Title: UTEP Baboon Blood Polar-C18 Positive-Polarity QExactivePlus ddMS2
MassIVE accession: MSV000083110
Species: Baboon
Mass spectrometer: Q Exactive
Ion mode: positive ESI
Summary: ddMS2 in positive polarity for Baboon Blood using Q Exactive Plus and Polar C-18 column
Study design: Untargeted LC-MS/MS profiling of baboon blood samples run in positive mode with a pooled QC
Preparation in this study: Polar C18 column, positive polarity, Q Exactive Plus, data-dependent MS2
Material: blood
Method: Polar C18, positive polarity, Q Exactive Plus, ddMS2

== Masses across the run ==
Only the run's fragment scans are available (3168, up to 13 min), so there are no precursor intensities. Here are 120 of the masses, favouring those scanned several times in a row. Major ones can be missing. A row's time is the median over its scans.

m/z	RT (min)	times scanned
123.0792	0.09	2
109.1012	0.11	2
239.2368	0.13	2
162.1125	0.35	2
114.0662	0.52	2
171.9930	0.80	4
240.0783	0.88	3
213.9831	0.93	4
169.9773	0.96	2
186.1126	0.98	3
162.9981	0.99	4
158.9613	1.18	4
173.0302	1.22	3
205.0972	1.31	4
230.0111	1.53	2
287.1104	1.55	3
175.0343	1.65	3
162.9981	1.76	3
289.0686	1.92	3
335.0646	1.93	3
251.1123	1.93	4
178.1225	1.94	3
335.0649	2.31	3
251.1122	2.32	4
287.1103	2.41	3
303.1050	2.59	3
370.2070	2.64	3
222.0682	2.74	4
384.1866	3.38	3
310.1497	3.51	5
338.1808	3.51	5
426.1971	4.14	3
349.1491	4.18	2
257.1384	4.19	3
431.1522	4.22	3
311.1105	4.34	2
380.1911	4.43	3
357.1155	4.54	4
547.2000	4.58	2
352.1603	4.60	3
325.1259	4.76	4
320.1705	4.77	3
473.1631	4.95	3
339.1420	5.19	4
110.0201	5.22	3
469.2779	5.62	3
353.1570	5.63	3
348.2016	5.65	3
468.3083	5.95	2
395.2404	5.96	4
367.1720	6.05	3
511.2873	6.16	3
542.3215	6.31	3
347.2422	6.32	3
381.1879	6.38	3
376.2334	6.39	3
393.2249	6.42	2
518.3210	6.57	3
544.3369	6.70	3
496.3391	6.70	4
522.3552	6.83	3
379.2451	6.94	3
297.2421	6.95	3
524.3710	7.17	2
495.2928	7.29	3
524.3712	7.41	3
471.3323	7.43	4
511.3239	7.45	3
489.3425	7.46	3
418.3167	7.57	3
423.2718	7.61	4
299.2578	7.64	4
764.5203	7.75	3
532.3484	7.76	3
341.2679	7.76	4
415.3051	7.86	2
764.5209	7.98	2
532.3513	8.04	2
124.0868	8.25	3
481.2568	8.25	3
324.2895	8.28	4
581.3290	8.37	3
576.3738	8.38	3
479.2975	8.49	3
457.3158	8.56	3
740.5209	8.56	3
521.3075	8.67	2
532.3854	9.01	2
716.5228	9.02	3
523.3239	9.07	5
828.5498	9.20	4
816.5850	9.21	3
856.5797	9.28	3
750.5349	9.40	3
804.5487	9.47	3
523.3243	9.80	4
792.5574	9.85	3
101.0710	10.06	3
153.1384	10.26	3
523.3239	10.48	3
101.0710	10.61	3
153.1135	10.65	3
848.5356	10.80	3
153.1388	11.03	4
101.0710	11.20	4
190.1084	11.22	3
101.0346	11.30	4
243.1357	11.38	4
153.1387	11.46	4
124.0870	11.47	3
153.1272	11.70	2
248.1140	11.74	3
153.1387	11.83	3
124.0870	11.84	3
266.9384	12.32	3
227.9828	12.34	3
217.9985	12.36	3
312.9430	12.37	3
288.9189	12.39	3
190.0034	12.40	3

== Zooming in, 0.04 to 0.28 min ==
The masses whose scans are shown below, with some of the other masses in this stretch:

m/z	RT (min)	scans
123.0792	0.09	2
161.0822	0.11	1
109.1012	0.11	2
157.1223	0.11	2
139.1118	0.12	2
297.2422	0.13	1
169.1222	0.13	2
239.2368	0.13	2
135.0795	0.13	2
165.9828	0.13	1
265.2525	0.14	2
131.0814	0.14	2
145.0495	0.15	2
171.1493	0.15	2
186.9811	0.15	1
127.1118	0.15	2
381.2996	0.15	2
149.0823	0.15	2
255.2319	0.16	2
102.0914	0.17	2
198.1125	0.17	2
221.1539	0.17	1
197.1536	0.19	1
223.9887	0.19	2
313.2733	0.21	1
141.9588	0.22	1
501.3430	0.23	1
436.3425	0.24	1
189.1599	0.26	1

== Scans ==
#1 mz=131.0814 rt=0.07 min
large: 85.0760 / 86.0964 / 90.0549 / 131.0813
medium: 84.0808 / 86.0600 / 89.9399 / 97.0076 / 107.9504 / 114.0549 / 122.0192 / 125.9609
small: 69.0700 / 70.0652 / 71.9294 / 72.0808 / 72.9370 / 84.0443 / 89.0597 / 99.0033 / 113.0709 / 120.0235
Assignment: The ion is C5H11N2O2+. Confidence 0.99. Class: Carboxylic acids and derivatives.
Annotated peaks: 131.0813 C5H11N2O2+ (precursor); 114.0549 C5H8NO2+ loss of NH3; 113.0709 C5H9N2O+ loss of H2O; 90.0549 C3H8NO2+ loss of C2H3N; 89.0597 C4H9O2+ loss of CH2N2; 86.0600 C4H8NO+ loss of CH3NO; 85.0760 C4H9N2+ loss of CH2O2; 84.0443 C4H6NO+ loss of CH5NO; 72.0808 C4H10N+ loss of CHNO2; 70.0652 C4H8N+ loss of CH3NO2

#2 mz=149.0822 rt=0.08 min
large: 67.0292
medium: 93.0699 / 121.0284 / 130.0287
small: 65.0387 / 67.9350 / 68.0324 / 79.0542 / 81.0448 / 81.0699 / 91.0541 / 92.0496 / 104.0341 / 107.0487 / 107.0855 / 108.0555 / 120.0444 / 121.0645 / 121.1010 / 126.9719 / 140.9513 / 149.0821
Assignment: Best ion formula, uncertain: C7H9N4+. This spectrum alone may not be enough to confirm it. Confidence 0.82.
Annotated peaks: 149.0821 C7H9N4+ (precursor); 67.0292 C3H3N2+ loss of C4H6N2

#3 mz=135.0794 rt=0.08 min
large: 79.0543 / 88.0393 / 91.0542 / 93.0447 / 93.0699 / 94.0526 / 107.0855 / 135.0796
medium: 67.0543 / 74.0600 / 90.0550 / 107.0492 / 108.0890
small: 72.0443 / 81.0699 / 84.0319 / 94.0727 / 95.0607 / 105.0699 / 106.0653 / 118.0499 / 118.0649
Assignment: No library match. No formula scored well. Mass differences fit CO to 107.0855, C2H4 to 107.0492, C2H2O to 93.0699. Fragments with one fitting formula: 107.0855 C8H11+, 107.0492 C7H7O+, 106.0653 C7H8N+, 105.0699 C8H9+, 93.0699 C7H9+, 93.0447 C5H5N2+, 91.0542 C7H7+, 81.0699 C6H9+, 79.0543 C6H7+, 67.0543 C5H7+. Commonly read as 91.0542 (benzyl or tropylium), though other structures fit.

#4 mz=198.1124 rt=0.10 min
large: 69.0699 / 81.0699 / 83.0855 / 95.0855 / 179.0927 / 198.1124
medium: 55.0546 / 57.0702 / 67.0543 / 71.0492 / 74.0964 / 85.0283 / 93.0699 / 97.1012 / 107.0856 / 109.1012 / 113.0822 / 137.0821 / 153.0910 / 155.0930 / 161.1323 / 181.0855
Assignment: Best ion formula, uncertain: C10H16NO3+. Confidence 0.87.
Annotated peaks: 198.1124 C10H16NO3+ (precursor); 181.0855 C10H13O3+ loss of NH3; 153.0910 C9H13O2+ loss of CH3NO; 109.1012 C8H13+ loss of C2H3NO3; 107.0856 C8H11+ loss of C2H5NO3; 97.1012 C7H13+; 95.0855 C7H11+; 93.0699 C7H9+; 85.0283 C4H5O2+; 83.0855 C6H11+; 81.0699 C6H9+; 74.0964 C4H12N+; 71.0492 C4H7O+; 69.0699 C5H9+; 67.0543 C5H7+; 57.0702 C4H9+; 55.0546 C4H7+

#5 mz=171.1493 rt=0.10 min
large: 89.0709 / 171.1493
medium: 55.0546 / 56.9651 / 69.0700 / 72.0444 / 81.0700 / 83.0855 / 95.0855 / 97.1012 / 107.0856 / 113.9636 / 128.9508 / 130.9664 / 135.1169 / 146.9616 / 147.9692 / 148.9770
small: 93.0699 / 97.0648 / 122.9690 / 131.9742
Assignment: Best ion formula, uncertain: C9H19N2O+. Confidence 0.57.
Annotated peaks: 171.1493 C9H19N2O+ (precursor); 107.0856 C8H11+; 97.1012 C7H13+ loss of C2H6N2O; 97.0648 C6H9O+ loss of C3H10N2; 95.0855 C7H11+ loss of C2H8N2O; 93.0699 C7H9+; 89.0709 C3H9N2O+ loss of C6H10; 83.0855 C6H11+ loss of C3H8N2O; 81.0700 C6H9+ loss of C3H10N2O; 72.0444 C3H6NO+ loss of C6H13N; 69.0700 C5H9+; 55.0546 C4H7+

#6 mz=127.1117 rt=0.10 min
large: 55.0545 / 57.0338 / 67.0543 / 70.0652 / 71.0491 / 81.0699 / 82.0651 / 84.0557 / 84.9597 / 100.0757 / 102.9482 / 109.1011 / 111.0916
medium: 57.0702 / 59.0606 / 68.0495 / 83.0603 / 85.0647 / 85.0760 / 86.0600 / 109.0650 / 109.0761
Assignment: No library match. No formula scored well. Mass differences fit H2O to 109.1011, C3H6 to 85.0647, C2H6O to 81.0699, C4H8 to 71.0491. Fragments with one fitting formula: 111.0916 C6H11N2+, 109.1011 C8H13+, 85.0760 C4H9N2+, 85.0647 C5H9O+, 84.0557 C3H6N3+, 83.0603 C4H7N2+, 82.0651 C5H8N+, 81.0699 C6H9+, 71.0491 C4H7O+, 70.0652 C4H8N+, 68.0495 C4H6N+, 67.0543 C5H7+, 59.0606 C2H7N2+, 57.0702 C4H9+, 57.0338 C3H5O+, 55.0545 C4H7+. Commonly read as 70.0652 (proline immonium), though other structures fit.

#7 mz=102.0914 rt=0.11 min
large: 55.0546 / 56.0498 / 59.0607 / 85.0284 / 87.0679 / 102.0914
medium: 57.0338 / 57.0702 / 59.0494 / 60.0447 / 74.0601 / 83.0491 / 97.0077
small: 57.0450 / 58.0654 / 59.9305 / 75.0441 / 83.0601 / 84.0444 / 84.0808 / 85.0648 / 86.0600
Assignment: Best ion formula, uncertain: C5H12NO+. Confidence 0.71.
Annotated peaks: 102.0914 C5H12NO+ (precursor); 86.0600 C4H8NO+ loss of CH4; 85.0648 C5H9O+ loss of NH3; 84.0808 C5H10N+ loss of H2O; 74.0601 C3H8NO+ loss of C2H4; 60.0447 C2H6NO+ loss of C3H6; 59.0494 C3H7O+ loss of C2H5N; 58.0654 C3H8N+ loss of C2H4O; 57.0702 C4H9+ loss of CH3NO; 57.0338 C3H5O+ loss of C2H7N; 56.0498 C3H6N+ loss of C2H6O; 55.0546 C4H7+ loss of CH5NO

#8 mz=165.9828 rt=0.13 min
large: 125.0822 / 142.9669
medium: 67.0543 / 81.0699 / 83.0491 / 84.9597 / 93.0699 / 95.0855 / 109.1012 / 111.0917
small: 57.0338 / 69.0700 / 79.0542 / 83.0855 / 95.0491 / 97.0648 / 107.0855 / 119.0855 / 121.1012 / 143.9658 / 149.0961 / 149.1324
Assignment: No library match. No formula scored well.

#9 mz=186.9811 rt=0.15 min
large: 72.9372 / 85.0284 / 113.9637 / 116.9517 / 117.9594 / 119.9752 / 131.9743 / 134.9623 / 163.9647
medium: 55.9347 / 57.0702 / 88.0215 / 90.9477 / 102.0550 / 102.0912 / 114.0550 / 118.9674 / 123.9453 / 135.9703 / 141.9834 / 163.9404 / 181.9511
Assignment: Likely inorganic or metal-containing ion. A better scan would help confirm this. Confidence 0.78.

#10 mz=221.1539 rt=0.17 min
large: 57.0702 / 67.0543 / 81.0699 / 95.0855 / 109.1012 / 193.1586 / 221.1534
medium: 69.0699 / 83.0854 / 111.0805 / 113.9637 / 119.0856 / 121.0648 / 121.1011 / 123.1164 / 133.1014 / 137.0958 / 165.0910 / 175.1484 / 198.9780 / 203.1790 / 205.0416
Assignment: The ion is C14H21O2+. Confidence 1.00.
Annotated peaks: 221.1534 C14H21O2+ (precursor); 193.1586 C13H21O+ loss of CO; 175.1484 C13H19+ loss of CH2O2; 165.0910 C10H13O2+ loss of C4H8; 137.0958 C9H13O+ loss of C5H8O; 133.1014 C10H13+ loss of C4H8O2; 123.1164 C9H15+ loss of C5H6O2; 121.1011 C9H13+; 121.0648 C8H9O+; 119.0856 C9H11+; 111.0805 C7H11O+; 109.1012 C8H13+; 95.0855 C7H11+; 83.0854 C6H11+; 81.0699 C6H9+; 69.0699 C5H9+; 67.0543 C5H7+; 57.0702 C4H9+

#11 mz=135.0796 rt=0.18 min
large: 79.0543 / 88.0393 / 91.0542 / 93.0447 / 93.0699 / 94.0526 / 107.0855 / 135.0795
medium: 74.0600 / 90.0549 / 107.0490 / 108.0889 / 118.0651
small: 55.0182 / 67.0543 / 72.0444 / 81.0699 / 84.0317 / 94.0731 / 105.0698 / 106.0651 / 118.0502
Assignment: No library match. No formula scored well. Mass differences fit CO to 107.0855, C2H4 to 107.0490, C2H2O to 93.0699. Fragments with one fitting formula: 107.0855 C8H11+, 107.0490 C7H7O+, 106.0651 C7H8N+, 105.0698 C8H9+, 93.0699 C7H9+, 93.0447 C5H5N2+, 91.0542 C7H7+, 81.0699 C6H9+, 79.0543 C6H7+, 67.0543 C5H7+. Commonly read as 91.0542 (benzyl or tropylium), though other structures fit.

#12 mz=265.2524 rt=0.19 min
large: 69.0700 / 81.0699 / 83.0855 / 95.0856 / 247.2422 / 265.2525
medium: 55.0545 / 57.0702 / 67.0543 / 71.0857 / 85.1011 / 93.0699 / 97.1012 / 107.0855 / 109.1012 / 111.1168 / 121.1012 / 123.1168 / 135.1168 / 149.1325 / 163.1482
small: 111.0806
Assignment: The ion is C18H33O+. Confidence 1.00. Class: Fatty Acyls.
Annotated peaks: 265.2525 C18H33O+ (precursor); 247.2422 C18H31+ loss of H2O; 163.1482 C12H19+; 149.1325 C11H17+; 135.1168 C10H15+; 123.1168 C9H15+; 121.1012 C9H13+; 111.1168 C8H15+; 111.0806 C7H11O+; 109.1012 C8H13+; 107.0855 C8H11+; 97.1012 C7H13+; 95.0856 C7H11+; 93.0699 C7H9+; 85.1011 C6H13+; 83.0855 C6H11+; 81.0699 C6H9+; 71.0857 C5H11+; 69.0700 C5H9+; 67.0543 C5H7+; 57.0702 C4H9+; 55.0545 C4H7+

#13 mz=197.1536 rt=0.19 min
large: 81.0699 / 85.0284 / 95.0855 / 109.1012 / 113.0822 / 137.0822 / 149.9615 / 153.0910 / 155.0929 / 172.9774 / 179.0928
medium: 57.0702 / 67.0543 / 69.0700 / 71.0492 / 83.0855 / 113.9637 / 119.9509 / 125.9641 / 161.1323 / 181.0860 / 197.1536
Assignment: The ion is C12H21O2+. Confidence 0.99.
Annotated peaks: 197.1536 C12H21O2+ (precursor); 161.1323 C12H17+ loss of 2 H2O; 153.0910 C9H13O2+ loss of C3H8; 109.1012 C8H13+ loss of C4H8O2; 95.0855 C7H11+; 85.0284 C4H5O2+; 83.0855 C6H11+; 81.0699 C6H9+; 71.0492 C4H7O+; 69.0700 C5H9+; 67.0543 C5H7+; 57.0702 C4H9+

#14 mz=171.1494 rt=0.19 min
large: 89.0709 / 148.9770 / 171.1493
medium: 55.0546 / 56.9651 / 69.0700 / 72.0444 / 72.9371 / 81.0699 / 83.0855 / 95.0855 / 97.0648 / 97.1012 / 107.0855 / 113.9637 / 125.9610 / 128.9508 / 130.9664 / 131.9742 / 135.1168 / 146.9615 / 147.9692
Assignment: Best ion formula, uncertain: C9H19N2O+. Confidence 0.88.
Annotated peaks: 171.1493 C9H19N2O+ (precursor); 107.0855 C8H11+; 97.1012 C7H13+ loss of C2H6N2O; 97.0648 C6H9O+ loss of C3H10N2; 95.0855 C7H11+ loss of C2H8N2O; 89.0709 C3H9N2O+ loss of C6H10; 83.0855 C6H11+ loss of C3H8N2O; 81.0699 C6H9+ loss of C3H10N2O; 72.0444 C3H6NO+ loss of C6H13N; 69.0700 C5H9+; 55.0546 C4H7+

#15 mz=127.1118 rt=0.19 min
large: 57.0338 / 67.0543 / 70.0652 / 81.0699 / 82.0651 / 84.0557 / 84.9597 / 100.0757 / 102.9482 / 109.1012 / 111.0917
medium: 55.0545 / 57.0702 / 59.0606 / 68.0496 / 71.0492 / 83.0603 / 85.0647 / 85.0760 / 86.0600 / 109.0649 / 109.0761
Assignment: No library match. No formula scored well. Mass differences fit H2O to 109.1012, C3H6 to 85.0647, C2H6O to 81.0699, C4H8 to 71.0492. Fragments with one fitting formula: 111.0917 C6H11N2+, 109.1012 C8H13+, 85.0760 C4H9N2+, 85.0647 C5H9O+, 84.0557 C3H6N3+, 83.0603 C4H7N2+, 82.0651 C5H8N+, 81.0699 C6H9+, 71.0492 C4H7O+, 70.0652 C4H8N+, 68.0496 C4H6N+, 67.0543 C5H7+, 59.0606 C2H7N2+, 57.0702 C4H9+, 57.0338 C3H5O+, 55.0545 C4H7+. Commonly read as 70.0652 (proline immonium), though other structures fit.

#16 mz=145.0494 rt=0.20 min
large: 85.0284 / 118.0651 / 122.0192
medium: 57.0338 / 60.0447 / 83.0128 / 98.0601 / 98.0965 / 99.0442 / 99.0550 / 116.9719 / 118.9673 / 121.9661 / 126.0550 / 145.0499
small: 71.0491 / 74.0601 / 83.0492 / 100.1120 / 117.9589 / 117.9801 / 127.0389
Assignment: The ion is C6H9O4+. Some main peaks are unassigned, so the spectrum may be mixed.

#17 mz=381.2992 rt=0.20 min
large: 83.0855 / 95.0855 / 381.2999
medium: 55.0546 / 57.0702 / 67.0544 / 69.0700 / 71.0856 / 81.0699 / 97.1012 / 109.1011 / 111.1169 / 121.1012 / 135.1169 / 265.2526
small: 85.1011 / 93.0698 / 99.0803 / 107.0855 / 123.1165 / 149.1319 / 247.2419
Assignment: The ion is C23H41O4+. Confidence 1.00. Class: Glycerolipids.
Annotated peaks: 381.2999 C23H41O4+ (precursor); 265.2526 C18H33O+; 247.2419 C18H31+; 149.1319 C11H17+; 135.1169 C10H15+; 123.1165 C9H15+; 121.1012 C9H13+; 111.1169 C8H15+; 109.1011 C8H13+; 107.0855 C8H11+; 99.0803 C6H11O+; 97.1012 C7H13+; 95.0855 C7H11+; 93.0698 C7H9+; 85.1011 C6H13+; 83.0855 C6H11+; 81.0699 C6H9+; 71.0856 C5H11+; 69.0700 C5H9+; 67.0544 C5H7+; 57.0702 C4H9+; 55.0546 C4H7+

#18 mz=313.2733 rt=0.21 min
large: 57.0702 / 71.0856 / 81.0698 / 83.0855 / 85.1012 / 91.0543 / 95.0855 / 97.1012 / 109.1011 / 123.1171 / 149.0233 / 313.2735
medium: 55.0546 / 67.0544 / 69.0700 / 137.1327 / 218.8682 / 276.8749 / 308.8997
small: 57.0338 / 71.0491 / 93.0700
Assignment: The ion is C19H37O3+. Confidence 1.00. Class: Glycerolipids.
Annotated peaks: 313.2735 C19H37O3+ (precursor); 137.1327 C10H17+; 123.1171 C9H15+; 109.1011 C8H13+; 97.1012 C7H13+; 95.0855 C7H11+; 93.0700 C7H9+; 91.0543 C7H7+; 85.1012 C6H13+; 83.0855 C6H11+; 81.0698 C6H9+; 71.0856 C5H11+; 71.0491 C4H7O+; 69.0700 C5H9+; 67.0544 C5H7+; 57.0702 C4H9+; 57.0338 C3H5O+; 55.0546 C4H7+

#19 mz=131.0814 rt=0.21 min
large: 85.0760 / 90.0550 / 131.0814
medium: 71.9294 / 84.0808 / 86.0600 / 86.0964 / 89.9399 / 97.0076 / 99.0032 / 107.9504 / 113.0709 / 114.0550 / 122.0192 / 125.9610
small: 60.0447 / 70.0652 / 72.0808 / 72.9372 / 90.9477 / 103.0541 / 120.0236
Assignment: The ion is C5H11N2O2+.

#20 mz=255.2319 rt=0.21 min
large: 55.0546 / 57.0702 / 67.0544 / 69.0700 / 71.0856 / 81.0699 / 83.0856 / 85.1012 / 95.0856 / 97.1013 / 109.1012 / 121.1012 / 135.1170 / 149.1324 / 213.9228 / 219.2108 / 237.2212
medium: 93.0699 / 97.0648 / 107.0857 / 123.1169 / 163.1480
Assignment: The ion is C16H31O2+. Confidence 1.00. Class: Fatty Acyls.
Annotated peaks: 237.2212 C16H29O+ loss of H2O; 219.2108 C16H27+ loss of 2 H2O; 135.1170 C10H15+; 123.1169 C9H15+; 121.1012 C9H13+; 109.1012 C8H13+; 107.0857 C8H11+; 97.1013 C7H13+; 97.0648 C6H9O+; 95.0856 C7H11+; 93.0699 C7H9+; 85.1012 C6H13+; 83.0856 C6H11+; 81.0699 C6H9+; 71.0856 C5H11+; 69.0700 C5H9+; 67.0544 C5H7+; 57.0702 C4H9+; 55.0546 C4H7+

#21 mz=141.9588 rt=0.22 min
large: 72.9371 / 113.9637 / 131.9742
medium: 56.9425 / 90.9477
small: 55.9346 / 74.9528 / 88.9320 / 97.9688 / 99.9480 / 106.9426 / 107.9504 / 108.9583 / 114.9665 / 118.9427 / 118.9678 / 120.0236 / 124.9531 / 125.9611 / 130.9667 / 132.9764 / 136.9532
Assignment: Likely inorganic or metal-containing ion. Confidence 0.80.

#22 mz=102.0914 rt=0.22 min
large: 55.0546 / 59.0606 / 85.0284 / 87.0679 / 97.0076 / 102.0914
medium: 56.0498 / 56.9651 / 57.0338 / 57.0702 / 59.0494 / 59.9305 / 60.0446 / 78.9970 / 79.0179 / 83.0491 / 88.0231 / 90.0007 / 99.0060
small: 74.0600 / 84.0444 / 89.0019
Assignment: Best ion formula, uncertain: C5H12NO+. A better scan would help confirm this. Some main peaks are unassigned, so the spectrum may be mixed.

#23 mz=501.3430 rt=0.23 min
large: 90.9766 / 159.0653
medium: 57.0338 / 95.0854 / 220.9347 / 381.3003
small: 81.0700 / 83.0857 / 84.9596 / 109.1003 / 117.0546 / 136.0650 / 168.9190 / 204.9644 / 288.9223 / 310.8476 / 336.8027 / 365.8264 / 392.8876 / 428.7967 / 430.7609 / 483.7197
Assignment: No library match. No formula scored well. Fragments with one fitting formula: 159.0653 C7H11O4+, 117.0546 C5H9O3+, 95.0854 C7H11+, 83.0857 C6H11+, 81.0700 C6H9+, 57.0338 C3H5O+.

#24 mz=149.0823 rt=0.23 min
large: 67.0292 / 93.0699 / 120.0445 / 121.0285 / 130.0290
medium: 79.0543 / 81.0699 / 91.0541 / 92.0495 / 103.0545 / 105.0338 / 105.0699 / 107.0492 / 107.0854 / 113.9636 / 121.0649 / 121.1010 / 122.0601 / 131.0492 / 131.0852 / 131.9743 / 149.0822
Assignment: Best ion formula, uncertain: C7H9N4+. This spectrum alone may not be enough to confirm it.

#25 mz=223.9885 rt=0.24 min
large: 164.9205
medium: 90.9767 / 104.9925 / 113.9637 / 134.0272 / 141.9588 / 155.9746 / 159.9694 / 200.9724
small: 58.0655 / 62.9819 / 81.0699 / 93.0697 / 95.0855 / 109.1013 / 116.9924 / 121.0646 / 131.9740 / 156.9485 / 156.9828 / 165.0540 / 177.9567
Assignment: Likely inorganic or metal-containing ion. Confidence 0.80.

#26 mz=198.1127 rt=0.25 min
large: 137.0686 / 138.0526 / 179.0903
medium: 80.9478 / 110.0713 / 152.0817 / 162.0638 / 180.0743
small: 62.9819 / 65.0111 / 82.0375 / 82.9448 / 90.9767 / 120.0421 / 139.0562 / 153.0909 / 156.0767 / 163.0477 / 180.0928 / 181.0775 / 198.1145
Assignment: Best ion formula, uncertain: C10H16NO3+. A better scan would help confirm this. Some main peaks are unassigned, so the spectrum may be mixed.

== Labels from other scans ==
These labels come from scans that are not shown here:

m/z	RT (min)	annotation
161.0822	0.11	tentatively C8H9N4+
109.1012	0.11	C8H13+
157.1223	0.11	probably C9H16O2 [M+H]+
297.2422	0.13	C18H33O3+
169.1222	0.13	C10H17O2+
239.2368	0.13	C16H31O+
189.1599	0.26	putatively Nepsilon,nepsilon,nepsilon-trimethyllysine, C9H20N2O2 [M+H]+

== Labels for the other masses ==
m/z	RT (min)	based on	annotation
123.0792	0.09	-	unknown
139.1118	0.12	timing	probably [M+H-H2O]+ of the molecule that gives 157.1223 (C9H16O2)
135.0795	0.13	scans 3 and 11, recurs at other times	unknown (perhaps background, or a peak's tail)
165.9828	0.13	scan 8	unknown
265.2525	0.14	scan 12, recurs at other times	C18H33O+ (perhaps background, or a peak's tail)
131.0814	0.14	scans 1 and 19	C5H11N2O2+
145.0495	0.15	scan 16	probably C6H9O4+ (the spectrum may be mixed)
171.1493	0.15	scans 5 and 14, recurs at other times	tentatively C9H19N2O+ (perhaps background, or a peak's tail)
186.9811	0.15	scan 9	probably an inorganic or metal-containing ion
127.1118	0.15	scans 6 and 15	unknown
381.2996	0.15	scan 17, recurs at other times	C23H41O4+ (perhaps background, or a peak's tail)
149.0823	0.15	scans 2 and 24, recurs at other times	tentatively C7H9N4+ (perhaps background, or a peak's tail)
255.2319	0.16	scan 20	C16H31O2+
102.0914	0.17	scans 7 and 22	tentatively C5H12NO+
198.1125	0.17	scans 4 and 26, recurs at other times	tentatively C10H16NO3+ (perhaps background, or a peak's tail)
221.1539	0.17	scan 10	C14H21O2+
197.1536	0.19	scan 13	C12H21O2+
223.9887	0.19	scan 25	probably an inorganic or metal-containing ion
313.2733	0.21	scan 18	C19H37O3+
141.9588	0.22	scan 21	probably an inorganic or metal-containing ion
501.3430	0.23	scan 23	unknown
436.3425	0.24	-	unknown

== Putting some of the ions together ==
- At 0.11 min, 2 masses probably come from one molecule, C9H16O2: 157.1223 [M+H]+ and 139.1118 [M+H-H2O]+.